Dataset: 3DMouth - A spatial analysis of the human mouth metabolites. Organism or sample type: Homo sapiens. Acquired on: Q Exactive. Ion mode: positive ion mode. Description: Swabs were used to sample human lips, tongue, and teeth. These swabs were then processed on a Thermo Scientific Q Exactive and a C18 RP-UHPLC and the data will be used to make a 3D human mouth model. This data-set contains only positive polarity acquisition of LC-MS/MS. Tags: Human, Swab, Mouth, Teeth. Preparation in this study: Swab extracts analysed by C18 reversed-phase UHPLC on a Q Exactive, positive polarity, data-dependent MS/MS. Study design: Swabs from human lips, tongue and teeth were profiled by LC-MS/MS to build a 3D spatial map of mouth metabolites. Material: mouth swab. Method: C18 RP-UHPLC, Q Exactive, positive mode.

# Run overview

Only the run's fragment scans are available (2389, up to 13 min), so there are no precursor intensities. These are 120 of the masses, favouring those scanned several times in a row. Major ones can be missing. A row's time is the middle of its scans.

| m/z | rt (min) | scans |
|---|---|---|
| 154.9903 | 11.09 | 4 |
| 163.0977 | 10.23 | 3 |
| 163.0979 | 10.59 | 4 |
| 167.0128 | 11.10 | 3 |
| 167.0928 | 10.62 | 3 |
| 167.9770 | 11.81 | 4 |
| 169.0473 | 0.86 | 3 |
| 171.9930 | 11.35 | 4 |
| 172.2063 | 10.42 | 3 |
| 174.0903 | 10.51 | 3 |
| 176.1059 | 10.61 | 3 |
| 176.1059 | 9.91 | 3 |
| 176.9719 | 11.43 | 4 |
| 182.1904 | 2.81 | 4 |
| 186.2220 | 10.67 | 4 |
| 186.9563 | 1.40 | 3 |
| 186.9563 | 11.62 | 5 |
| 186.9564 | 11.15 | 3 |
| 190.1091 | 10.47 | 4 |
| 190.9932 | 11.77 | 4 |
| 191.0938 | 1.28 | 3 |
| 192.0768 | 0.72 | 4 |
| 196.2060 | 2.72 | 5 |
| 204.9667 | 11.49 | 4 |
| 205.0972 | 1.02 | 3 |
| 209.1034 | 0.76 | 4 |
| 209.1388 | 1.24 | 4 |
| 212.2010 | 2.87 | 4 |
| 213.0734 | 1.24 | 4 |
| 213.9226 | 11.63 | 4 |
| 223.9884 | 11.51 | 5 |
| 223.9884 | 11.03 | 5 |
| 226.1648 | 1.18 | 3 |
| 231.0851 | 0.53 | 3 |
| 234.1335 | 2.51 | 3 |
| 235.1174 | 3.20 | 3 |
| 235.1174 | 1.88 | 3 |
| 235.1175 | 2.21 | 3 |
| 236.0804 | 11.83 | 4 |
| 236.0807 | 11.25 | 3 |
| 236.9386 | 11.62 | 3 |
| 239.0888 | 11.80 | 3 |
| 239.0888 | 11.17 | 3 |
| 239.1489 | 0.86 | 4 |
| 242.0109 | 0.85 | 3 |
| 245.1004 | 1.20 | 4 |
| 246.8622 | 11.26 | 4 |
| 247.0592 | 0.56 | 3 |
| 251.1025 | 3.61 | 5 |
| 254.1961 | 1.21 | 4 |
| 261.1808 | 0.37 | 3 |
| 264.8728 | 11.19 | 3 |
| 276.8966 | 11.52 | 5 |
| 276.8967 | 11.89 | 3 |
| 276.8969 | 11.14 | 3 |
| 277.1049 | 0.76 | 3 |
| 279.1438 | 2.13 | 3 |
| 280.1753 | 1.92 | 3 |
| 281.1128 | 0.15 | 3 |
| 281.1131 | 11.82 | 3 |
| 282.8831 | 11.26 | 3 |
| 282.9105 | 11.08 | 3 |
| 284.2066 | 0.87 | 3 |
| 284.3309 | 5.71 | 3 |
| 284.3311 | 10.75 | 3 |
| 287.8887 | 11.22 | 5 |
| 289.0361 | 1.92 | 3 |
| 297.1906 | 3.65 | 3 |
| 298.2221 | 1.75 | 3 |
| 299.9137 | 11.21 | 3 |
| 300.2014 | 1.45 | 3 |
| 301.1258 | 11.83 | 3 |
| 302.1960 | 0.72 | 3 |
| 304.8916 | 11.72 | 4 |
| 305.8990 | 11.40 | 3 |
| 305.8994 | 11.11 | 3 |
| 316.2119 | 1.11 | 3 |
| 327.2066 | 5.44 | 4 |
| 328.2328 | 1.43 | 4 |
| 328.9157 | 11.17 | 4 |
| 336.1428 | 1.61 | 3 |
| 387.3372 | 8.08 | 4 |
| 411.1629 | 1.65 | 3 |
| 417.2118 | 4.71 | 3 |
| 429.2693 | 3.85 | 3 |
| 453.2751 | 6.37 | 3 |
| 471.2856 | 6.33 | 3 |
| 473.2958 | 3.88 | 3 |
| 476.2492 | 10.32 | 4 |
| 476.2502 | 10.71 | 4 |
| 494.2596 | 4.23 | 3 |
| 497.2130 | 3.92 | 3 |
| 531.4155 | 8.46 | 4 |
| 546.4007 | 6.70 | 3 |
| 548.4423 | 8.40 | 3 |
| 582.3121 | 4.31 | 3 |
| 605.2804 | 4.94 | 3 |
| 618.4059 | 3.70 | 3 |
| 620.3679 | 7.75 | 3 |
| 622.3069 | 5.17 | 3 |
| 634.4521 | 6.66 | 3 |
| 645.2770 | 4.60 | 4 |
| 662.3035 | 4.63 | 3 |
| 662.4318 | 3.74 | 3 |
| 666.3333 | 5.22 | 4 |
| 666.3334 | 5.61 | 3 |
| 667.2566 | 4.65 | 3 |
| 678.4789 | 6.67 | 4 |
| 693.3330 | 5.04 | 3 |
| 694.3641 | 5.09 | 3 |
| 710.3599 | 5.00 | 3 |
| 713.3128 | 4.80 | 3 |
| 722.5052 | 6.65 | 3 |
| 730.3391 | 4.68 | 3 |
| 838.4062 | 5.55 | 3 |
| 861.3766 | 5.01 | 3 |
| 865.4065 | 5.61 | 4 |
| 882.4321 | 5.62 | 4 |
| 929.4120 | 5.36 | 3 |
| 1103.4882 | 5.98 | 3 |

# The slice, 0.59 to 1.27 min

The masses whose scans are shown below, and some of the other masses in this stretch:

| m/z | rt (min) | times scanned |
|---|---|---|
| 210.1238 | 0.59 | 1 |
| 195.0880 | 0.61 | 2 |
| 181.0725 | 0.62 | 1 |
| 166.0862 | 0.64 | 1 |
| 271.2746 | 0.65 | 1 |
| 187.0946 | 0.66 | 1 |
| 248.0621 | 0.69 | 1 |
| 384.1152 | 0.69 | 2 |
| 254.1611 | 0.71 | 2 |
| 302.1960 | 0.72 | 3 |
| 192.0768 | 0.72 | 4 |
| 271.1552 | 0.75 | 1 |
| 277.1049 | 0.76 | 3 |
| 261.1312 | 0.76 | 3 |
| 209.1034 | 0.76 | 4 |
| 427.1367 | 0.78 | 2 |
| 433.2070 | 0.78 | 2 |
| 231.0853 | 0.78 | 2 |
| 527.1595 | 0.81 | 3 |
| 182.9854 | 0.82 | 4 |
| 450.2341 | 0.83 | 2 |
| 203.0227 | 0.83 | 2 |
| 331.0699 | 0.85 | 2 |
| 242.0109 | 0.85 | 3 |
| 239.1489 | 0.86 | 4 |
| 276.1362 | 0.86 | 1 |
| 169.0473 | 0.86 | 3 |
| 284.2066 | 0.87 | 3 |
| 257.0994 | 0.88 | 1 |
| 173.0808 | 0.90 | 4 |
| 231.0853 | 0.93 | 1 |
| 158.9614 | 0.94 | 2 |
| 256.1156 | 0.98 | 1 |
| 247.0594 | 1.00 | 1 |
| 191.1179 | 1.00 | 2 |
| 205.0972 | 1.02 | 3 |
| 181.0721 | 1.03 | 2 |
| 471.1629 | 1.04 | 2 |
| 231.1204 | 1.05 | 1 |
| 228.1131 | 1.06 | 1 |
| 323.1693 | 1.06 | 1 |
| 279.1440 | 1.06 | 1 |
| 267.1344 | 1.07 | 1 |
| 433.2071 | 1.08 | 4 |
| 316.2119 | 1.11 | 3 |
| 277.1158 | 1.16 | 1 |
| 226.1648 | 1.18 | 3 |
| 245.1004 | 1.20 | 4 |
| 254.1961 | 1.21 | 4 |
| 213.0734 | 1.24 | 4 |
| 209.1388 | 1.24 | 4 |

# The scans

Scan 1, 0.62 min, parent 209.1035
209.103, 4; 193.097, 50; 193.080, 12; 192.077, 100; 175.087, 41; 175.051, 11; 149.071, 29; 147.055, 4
Likely formula C9H12N4O2 ([M+H]+, ion C9H13N4O2+). Estimated probability 0.72.
Peak formulas, by exact mass: 147.055: C8H7N2O+ (loss of CH6N2O) | 149.071: C8H9N2O+ (loss of CH4N2O) | 192.077: C9H10N3O2+ (loss of NH3) | 209.103: C9H13N4O2+ precursor
Candidates for C9H12N4O2 [M+H]+, with the chance of each: [3-(carbamoylamino)-4-methylphenyl]urea, Cc1ccc(NC(N)=O)cc1NC(N)=O: 41% | [3-(carbamoylamino)-2-methylphenyl]urea, Cc1c(NC(N)=O)cccc1NC(N)=O: 3% | not listed: 56%

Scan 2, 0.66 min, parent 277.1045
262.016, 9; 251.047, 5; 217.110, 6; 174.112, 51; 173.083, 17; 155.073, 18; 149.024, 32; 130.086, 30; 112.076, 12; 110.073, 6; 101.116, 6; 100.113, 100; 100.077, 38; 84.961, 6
Small ions: 100.113 C6H14N+. Candidate ion formulas, none certain: C10H17N2O7+, score 0.13. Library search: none.

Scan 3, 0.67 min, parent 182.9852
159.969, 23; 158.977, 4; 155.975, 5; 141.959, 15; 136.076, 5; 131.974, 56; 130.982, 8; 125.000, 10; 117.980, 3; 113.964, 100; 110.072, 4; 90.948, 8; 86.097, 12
Reads as inorganic or metal-containing ion. Estimated probability 0.80.

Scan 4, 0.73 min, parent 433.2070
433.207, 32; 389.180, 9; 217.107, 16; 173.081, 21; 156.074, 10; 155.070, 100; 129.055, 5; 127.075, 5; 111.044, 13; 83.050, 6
Tentatively 1,4,7,14,17,20-hexaoxacyclohexacosane-8,13,21,26-tetrone, O=C1CCCCC(=O)OCCOCCOC(=O)CCCCC(=O)OCCOCCO1 (C20H32O10, [M+H]+). Estimated probability 0.67.
Peak formulas, by exact mass: 83.050: C5H7O+ | 111.044: C6H7O2+ | 127.075: C7H11O2+ | 129.055: C6H9O3+ | 389.180: C18H29O9+ (loss of C2H4O) | 433.207: C20H33O10+ precursor
Candidates for C20H32O10 [M+H]+, with the chance of each: 1,4,7,14,17,20-hexaoxacyclohexacosane-8,13,21,26-tetrone, O=C1CCCCC(=O)OCCOCCOC(=O)CCCCC(=O)OCCOCCO1: 67% | not listed: 33%

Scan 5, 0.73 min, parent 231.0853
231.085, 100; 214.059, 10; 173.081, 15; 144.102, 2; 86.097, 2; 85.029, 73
Comes out with scan 1, and together they fit one molecule, C9H12N4O2, as [M+H]+ there and [M+Na]+ here. That would make the ion C9H12N4NaO2+.
Peak formulas, by exact mass: 85.029: C4H5O2+ | 214.059: C9H9N3NaO2+ (loss of NH3) | 231.085: C9H12N4NaO2+ precursor

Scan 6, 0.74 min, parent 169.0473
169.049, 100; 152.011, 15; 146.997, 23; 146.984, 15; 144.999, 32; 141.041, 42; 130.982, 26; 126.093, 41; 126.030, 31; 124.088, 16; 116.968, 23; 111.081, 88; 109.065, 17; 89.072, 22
Formula: undetermined. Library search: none.

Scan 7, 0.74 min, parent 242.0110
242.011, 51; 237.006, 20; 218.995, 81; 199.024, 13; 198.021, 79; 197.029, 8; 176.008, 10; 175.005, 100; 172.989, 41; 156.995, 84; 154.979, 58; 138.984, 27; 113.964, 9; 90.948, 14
Likely iron adduct ion: FeC8H12NO4+. Estimated probability 0.91.

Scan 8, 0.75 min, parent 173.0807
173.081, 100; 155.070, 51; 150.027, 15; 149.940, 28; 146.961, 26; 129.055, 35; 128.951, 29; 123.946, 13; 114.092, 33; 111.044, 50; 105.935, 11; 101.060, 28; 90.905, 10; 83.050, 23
Ion formula C8H13O4+; adduct and structure open. May be an in-source fragment.

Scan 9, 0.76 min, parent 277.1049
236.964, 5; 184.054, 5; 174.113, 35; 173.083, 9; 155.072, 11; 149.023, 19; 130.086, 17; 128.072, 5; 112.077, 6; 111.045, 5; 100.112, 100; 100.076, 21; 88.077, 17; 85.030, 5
Small ions: 100.112 C6H14N+, 88.077 C4H10NO+. Formula: undetermined. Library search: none.

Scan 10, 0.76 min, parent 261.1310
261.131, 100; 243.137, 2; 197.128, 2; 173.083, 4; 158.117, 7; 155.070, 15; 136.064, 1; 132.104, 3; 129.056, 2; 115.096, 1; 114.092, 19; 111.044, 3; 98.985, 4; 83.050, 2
Ion formula C10H22NaO6+; adduct and structure open. Another ion of the same compound would help confirm this.

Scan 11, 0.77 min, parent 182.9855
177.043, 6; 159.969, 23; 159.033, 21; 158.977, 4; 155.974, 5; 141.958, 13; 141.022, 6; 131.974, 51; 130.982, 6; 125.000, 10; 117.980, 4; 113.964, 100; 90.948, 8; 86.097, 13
Reads as inorganic or metal-containing ion. Estimated probability 0.80.

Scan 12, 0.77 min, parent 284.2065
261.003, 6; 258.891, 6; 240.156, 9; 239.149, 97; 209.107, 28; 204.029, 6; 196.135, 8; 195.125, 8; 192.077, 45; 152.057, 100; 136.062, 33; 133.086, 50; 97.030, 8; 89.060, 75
Tentative composition C12H30NO6+. Estimated probability 0.58.
Peak formulas, by exact mass: 89.060: C4H9O2+ | 97.030: C5H5O2+ | 152.057: C4H10NO5+ | 195.125: C8H19O5+ (loss of C4H11NO) | 196.135: C11H18NO2+ | 239.149: C10H23O6+ (loss of C2H7N)

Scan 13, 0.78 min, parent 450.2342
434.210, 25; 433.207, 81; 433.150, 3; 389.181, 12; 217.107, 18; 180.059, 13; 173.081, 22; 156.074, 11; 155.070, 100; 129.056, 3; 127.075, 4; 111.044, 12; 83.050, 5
Likely 1,4,7,14,17,20-hexaoxacyclohexacosane-8,13,21,26-tetrone, O=C1CCCCC(=O)OCCOCCOC(=O)CCCCC(=O)OCCOCCO1 (C20H32O10, [M+NH4]+). Estimated probability 0.74. Likely class: Carboxylic acids and derivatives.
Peak formulas, by exact mass: 83.050: C5H7O+ | 111.044: C6H7O2+ | 389.181: C18H29O9+ (loss of C2H7NO) | 433.207: C20H33O10+ (loss of NH3)
Candidates for C20H32O10 [M+NH4]+, with the chance of each: 1,4,7,14,17,20-hexaoxacyclohexacosane-8,13,21,26-tetrone, O=C1CCCCC(=O)OCCOCCOC(=O)CCCCC(=O)OCCOCCO1: 74% | not listed: 26%

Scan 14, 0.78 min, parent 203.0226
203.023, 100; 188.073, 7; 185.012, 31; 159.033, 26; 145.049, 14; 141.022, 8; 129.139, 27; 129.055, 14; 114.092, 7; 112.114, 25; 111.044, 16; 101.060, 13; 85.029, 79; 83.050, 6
Losses from the precursor: H2O to 185.012, CO2 to 159.033. Formula: undetermined. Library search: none.

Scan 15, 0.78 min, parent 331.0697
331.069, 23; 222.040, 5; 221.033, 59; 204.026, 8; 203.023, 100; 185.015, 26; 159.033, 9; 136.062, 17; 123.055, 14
Losses from the precursor: C6H10O4 to 185.015. Candidate ion formulas, none certain: C16H12FN2O5+, score 0.59; C11H15N4O6S+, score 0.12; C12H16N2O7P+, score 0.10. The first would be C16H11FN2O5 as [M+H]+. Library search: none.

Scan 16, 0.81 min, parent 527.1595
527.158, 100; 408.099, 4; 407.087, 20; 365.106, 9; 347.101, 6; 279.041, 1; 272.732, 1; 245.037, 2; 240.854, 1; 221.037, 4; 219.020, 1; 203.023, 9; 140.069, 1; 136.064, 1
[M+Na]+ of C18H32O16; a weak lead is Melezitose, OCC1OC(OC2C(O)C(CO)OC2(CO)OC2OC(CO)C(O)C(O)C2O)C(O)C(O)C1O or something close to it. Estimated probability 0.52. Likely class: Organooxygen compounds.
Peak formulas, by exact mass: 365.106: C12H22NaO11+ | 407.087: C15H19O13+ | 527.158: C18H32NaO16+ precursor

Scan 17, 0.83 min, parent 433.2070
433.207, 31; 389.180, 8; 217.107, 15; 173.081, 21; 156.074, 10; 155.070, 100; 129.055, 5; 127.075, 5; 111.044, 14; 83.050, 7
Tentatively 1,4,7,14,17,20-hexaoxacyclohexacosane-8,13,21,26-tetrone, O=C1CCCCC(=O)OCCOCCOC(=O)CCCCC(=O)OCCOCCO1 (C20H32O10, [M+H]+). Estimated probability 0.67. Likely class: Carboxylic acids and derivatives.
Peak formulas, by exact mass: 83.050: C5H7O+ | 111.044: C6H7O2+ | 127.075: C7H11O2+ | 129.055: C6H9O3+ | 389.180: C18H29O9+ (loss of C2H4O) | 433.207: C20H33O10+ precursor
Candidates for C20H32O10 [M+H]+, with the chance of each: 1,4,7,14,17,20-hexaoxacyclohexacosane-8,13,21,26-tetrone, O=C1CCCCC(=O)OCCOCCOC(=O)CCCCC(=O)OCCOCCO1: 67% | not listed: 33%

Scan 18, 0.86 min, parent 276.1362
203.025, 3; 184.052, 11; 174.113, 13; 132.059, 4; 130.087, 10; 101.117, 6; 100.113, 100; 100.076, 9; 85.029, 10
Small ions: 100.113 C6H14N+. Candidate ion formulas, none certain: C12H23NO4P+, score 0.40; C14H18N3O3+, score 0.09. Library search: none.

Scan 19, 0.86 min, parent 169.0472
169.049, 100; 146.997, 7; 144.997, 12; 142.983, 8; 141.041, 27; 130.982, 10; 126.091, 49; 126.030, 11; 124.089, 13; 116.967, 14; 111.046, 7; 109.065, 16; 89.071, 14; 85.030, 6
Tentative composition C6H10NaO4+. This scan alone may not settle the call.

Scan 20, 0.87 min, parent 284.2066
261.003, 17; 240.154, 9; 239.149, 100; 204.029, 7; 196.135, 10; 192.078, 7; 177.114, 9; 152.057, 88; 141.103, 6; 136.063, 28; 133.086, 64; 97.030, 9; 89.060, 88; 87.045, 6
Tentative composition C12H30NO6+. Estimated probability 0.58.
Peak formulas, by exact mass: 87.045: C4H7O2+ | 89.060: C4H9O2+ | 97.030: C5H5O2+ | 152.057: C4H10NO5+ | 196.135: C11H18NO2+ | 239.149: C10H23O6+ (loss of C2H7N)

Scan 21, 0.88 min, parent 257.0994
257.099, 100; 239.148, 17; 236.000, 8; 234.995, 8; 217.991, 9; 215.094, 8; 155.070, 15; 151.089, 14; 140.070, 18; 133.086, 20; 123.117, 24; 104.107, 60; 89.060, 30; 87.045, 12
Ion formula C10H18NaO6+; adduct and structure open. Another ion of the same compound would help confirm this.

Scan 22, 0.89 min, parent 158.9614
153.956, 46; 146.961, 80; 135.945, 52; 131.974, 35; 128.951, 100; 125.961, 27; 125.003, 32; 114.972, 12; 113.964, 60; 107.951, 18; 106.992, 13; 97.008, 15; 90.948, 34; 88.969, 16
Reads as salt cluster ion. Estimated probability 0.80.

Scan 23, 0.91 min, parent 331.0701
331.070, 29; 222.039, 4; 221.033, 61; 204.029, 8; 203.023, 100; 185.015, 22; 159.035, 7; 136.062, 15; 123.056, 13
Losses from the precursor: C6H10O4 to 185.015. Candidate ion formulas, none certain: C12H16N2O7P+, score 0.28; C11H15N4O6S+, score 0.09. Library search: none.

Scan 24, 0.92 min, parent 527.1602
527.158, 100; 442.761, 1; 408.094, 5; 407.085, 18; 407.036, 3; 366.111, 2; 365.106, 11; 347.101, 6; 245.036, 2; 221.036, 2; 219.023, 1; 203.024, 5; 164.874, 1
Ion formula C18H32NaO16+; adduct and structure open. Estimated probability 0.94. Likely class: Organooxygen compounds.
Peak formulas, by exact mass: 365.106: C12H22NaO11+ | 527.158: C18H32NaO16+ precursor

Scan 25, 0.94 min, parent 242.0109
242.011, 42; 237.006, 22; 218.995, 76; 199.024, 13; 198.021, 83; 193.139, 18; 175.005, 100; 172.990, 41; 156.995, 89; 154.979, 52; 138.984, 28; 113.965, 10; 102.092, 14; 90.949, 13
Likely iron adduct ion: FeC8H12NO4+. Estimated probability 0.91.

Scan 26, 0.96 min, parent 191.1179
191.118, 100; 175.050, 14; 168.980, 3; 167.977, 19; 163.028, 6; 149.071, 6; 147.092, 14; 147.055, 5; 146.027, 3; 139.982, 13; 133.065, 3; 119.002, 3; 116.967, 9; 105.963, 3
Tentative composition C11H15N2O+. This scan alone may not settle the call.

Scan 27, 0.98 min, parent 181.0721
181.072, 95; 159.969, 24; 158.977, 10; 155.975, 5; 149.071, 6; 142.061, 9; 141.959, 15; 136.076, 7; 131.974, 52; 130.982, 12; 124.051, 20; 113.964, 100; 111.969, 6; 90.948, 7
Ion formula C7H9N4O2+; adduct and structure open. Much of the strong signal is not assigned to this ion.

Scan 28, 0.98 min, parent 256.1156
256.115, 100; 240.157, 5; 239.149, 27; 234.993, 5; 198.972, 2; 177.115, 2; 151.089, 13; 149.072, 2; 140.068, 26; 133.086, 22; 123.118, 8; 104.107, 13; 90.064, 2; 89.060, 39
Likely formula C10H19NO5 ([M+Na]+, ion C10H19NNaO5+). Estimated probability 0.90.
Peak formulas, by exact mass: 89.060: C4H9O2+ | 104.107: C5H14NO+ | 123.118: C9H15+ | 140.068: C5H11NNaO2+ | 177.115: C8H17O4+ (loss of C2H2NNaO) | 256.115: C10H19NNaO5+ precursor

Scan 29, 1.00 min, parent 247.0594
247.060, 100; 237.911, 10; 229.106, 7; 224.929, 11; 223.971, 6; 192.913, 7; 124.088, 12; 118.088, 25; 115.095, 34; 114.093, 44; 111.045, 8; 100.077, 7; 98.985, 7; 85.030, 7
Small ions: 118.088 C5H12NO2+, 85.030 C4H5O2+. Formula: undetermined. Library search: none.

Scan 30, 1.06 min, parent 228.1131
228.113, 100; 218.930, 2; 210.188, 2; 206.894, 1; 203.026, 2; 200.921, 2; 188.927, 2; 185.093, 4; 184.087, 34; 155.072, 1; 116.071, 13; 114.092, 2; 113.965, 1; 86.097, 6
Tentative composition C11H15N3NaO+. Another ion of the same compound would help confirm this.

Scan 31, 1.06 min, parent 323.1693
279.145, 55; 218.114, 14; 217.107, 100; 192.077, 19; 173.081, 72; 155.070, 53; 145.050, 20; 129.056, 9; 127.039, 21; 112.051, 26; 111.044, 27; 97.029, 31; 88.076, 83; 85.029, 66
Tentative composition C14H27O8+. Estimated probability 0.89.
Peak formulas, by exact mass: 85.029: C4H5O2+ | 97.029: C5H5O2+ | 111.044: C6H7O2+ | 127.039: C6H7O3+ | 129.056: C6H9O3+ | 145.050: C6H9O4+ | 279.145: C12H23O7+ (loss of C2H4O)

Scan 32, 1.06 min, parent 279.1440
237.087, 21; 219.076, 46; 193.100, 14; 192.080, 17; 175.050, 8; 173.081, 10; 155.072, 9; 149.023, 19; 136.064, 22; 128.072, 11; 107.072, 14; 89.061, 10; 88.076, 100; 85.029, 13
Likely formula C13H18N4O3 ([M+H]+, ion C13H19N4O3+). Estimated probability 0.85.
Peak formulas, by exact mass: 85.029: C4H5O2+ | 88.076: C4H10NO+ | 107.072: C4H11O3+ | 128.072: C6H10NO2+ | 149.023: C8H5O3+ | 175.050: C9H7N2O2+ | 219.076: C11H11N2O3+ (loss of C2H8N2)

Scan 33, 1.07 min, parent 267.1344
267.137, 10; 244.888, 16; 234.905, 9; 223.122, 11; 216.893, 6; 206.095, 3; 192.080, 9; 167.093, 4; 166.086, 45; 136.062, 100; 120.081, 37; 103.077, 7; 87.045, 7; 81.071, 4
Tentative composition C13H19N2O4+. This scan alone may not settle the call. Estimated probability 0.64.
Peak formulas, by exact mass: 81.071: C6H9+ | 87.045: C4H7O2+ | 103.077: C5H11O2+ | 120.081: C8H10N+ | 136.062: C4H10NO4+ | 166.086: C9H12NO2+ | 267.137: C13H19N2O4+ precursor
Candidates for C13H18N2O4 [M+H]+, with the chance of each: H-Thr-Phe-OH, CC(O)C(N)C(=O)NC(Cc1ccccc1)C(=O)O: 10% | not listed: 90%

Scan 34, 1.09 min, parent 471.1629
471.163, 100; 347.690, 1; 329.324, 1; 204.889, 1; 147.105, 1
Tentative composition C20H32KO10+. Another ion of the same compound would help confirm this.

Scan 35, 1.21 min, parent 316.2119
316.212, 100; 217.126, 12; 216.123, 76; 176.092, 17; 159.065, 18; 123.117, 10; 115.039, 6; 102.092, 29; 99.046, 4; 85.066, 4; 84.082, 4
Tentatively COC(=O)CCC(=O)OCCN1C(C)(C)CC(O)CC1(C)C (C16H29NO5, [M+H]+). Estimated probability 0.64.
Peak formulas, by exact mass: 84.082: C5H10N+ | 85.066: C5H9O+ | 99.046: C5H7O2+ | 102.092: C5H12NO+ | 115.039: C5H7O3+ | 123.117: C9H15+ | 159.065: C7H11O4+ | 176.092: C7H14NO4+ | 216.123: C10H18NO4+ | 316.212: C16H30NO5+ precursor
Candidates for C16H29NO5 [M+H]+, with the chance of each: COC(=O)CCC(=O)OCCN1C(C)(C)CC(O)CC1(C)C: 64% | C=C(CC(=O)OC)OOCCN1C(C)(C)CC(O)CC1(C)C: 6% | COC(=O)CCC(=O)OCCN1C(C)(C)CCC(O)C1(C)C: 3% | not listed: 27%

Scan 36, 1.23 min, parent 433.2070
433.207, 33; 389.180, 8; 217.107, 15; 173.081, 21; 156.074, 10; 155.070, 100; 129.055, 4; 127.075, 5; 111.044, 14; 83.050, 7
Tentatively 1,4,7,14,17,20-hexaoxacyclohexacosane-8,13,21,26-tetrone, O=C1CCCCC(=O)OCCOCCOC(=O)CCCCC(=O)OCCOCCO1 (C20H32O10, [M+H]+). Estimated probability 0.67. Likely class: Carboxylic acids and derivatives.
Peak formulas, by exact mass: 83.050: C5H7O+ | 111.044: C6H7O2+ | 127.075: C7H11O2+ | 129.055: C6H9O3+ | 389.180: C18H29O9+ (loss of C2H4O) | 433.207: C20H33O10+ precursor
Candidates for C20H32O10 [M+H]+, with the chance of each: 1,4,7,14,17,20-hexaoxacyclohexacosane-8,13,21,26-tetrone, O=C1CCCCC(=O)OCCOCCOC(=O)CCCCC(=O)OCCOCCO1: 67% | not listed: 33%

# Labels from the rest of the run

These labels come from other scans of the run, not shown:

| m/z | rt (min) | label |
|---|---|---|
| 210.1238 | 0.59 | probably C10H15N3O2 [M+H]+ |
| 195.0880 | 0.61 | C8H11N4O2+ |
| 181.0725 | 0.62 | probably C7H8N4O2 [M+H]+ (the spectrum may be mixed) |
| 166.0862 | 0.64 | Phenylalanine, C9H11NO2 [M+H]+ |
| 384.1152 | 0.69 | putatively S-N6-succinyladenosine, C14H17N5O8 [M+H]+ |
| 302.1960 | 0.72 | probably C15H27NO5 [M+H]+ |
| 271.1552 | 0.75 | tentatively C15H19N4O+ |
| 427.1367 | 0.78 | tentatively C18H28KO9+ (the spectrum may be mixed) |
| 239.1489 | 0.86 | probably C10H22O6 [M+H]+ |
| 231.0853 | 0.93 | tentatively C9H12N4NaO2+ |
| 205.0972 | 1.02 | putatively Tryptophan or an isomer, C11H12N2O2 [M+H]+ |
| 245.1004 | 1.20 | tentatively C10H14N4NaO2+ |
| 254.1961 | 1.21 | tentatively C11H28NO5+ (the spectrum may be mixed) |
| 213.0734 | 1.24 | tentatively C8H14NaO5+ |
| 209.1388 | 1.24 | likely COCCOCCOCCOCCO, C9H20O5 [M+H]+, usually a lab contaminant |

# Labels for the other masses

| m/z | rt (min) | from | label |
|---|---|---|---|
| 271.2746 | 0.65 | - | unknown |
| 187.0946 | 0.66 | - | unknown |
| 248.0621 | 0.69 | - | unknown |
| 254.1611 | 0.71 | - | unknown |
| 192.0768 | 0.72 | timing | probably [M+H-NH3]+ of the molecule that gives 209.1034 (C9H12N4O2) |
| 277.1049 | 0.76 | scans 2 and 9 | unknown |
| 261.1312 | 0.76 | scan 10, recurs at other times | probably C10H22NaO6+ (perhaps background, or a peak's tail) |
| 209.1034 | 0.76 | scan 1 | probably C9H12N4O2 [M+H]+ |
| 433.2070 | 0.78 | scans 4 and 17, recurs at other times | tentatively 1,4,7,14,17,20-hexaoxacyclohexacosane-8,13,21,26-tetrone, C20H32O10 [M+H]+, usually a lab contaminant (perhaps background, or a peak's tail) |
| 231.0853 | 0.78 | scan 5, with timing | probably [M+Na]+ of the molecule that gives 209.1034 (C9H12N4O2) |
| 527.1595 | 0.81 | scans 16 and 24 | tentatively Melezitose or an isomer, C18H32O16 [M+Na]+ |
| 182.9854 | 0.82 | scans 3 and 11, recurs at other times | probably an inorganic or metal-containing ion (perhaps background, or a peak's tail) |
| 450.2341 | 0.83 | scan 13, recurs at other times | likely 1,4,7,14,17,20-hexaoxacyclohexacosane-8,13,21,26-tetrone, C20H32O10 [M+NH4]+, usually a lab contaminant (perhaps background, or a peak's tail) |
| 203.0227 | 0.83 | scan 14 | unknown |
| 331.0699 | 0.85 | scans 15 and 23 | unknown |
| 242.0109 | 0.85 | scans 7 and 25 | probably an iron adduct ion |
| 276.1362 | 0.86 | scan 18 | unknown |
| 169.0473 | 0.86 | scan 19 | tentatively C6H10NaO4+ |
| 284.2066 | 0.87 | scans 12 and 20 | tentatively C12H30NO6+ |
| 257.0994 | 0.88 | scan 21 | probably C10H18NaO6+ |
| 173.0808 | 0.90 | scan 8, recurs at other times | probably C8H13O4+ (perhaps background, or a peak's tail) |
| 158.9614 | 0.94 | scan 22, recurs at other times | probably a salt cluster ion (perhaps background, or a peak's tail) |
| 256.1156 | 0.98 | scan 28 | probably C10H19NO5 [M+Na]+ |
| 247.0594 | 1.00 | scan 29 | unknown |
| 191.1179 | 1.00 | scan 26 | tentatively C11H15N2O+ |
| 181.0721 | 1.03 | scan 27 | probably C7H9N4O2+ (the spectrum may be mixed) |
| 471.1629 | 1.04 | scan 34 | tentatively C20H32KO10+ |
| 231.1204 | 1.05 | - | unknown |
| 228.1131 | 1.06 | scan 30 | tentatively C11H15N3NaO+ |
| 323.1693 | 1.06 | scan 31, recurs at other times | tentatively C14H27O8+ (perhaps background, or a peak's tail) |
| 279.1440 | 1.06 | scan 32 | probably C13H18N4O3 [M+H]+ |
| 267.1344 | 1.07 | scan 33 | tentatively C13H19N2O4+ |
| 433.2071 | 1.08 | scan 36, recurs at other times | tentatively 1,4,7,14,17,20-hexaoxacyclohexacosane-8,13,21,26-tetrone, C20H32O10 [M+H]+, usually a lab contaminant (perhaps background, or a peak's tail) |
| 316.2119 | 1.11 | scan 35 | tentatively COC(=O)CCC(=O)OCCN1C(C)(C)CC(O)CC1(C)C, C16H29NO5 [M+H]+, usually a lab contaminant |
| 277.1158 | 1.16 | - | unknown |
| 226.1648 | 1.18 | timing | probably [M+NH4]+ of the molecule that gives 209.1388 (likely COCCOCCOCCOCCO), usually a lab contaminant |

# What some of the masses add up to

- At 0.76 min, 3 masses probably come from one molecule, C9H12N4O2: 209.1034 [M+H]+, 231.0853 [M+Na]+ and 192.0768 [M+H-NH3]+.
- At 1.24 min, 2 masses probably come from one molecule, likely COCCOCCOCCOCCO (C9H20O5), usually a lab contaminant: 209.1388 [M+H]+ and 226.1648 [M+NH4]+.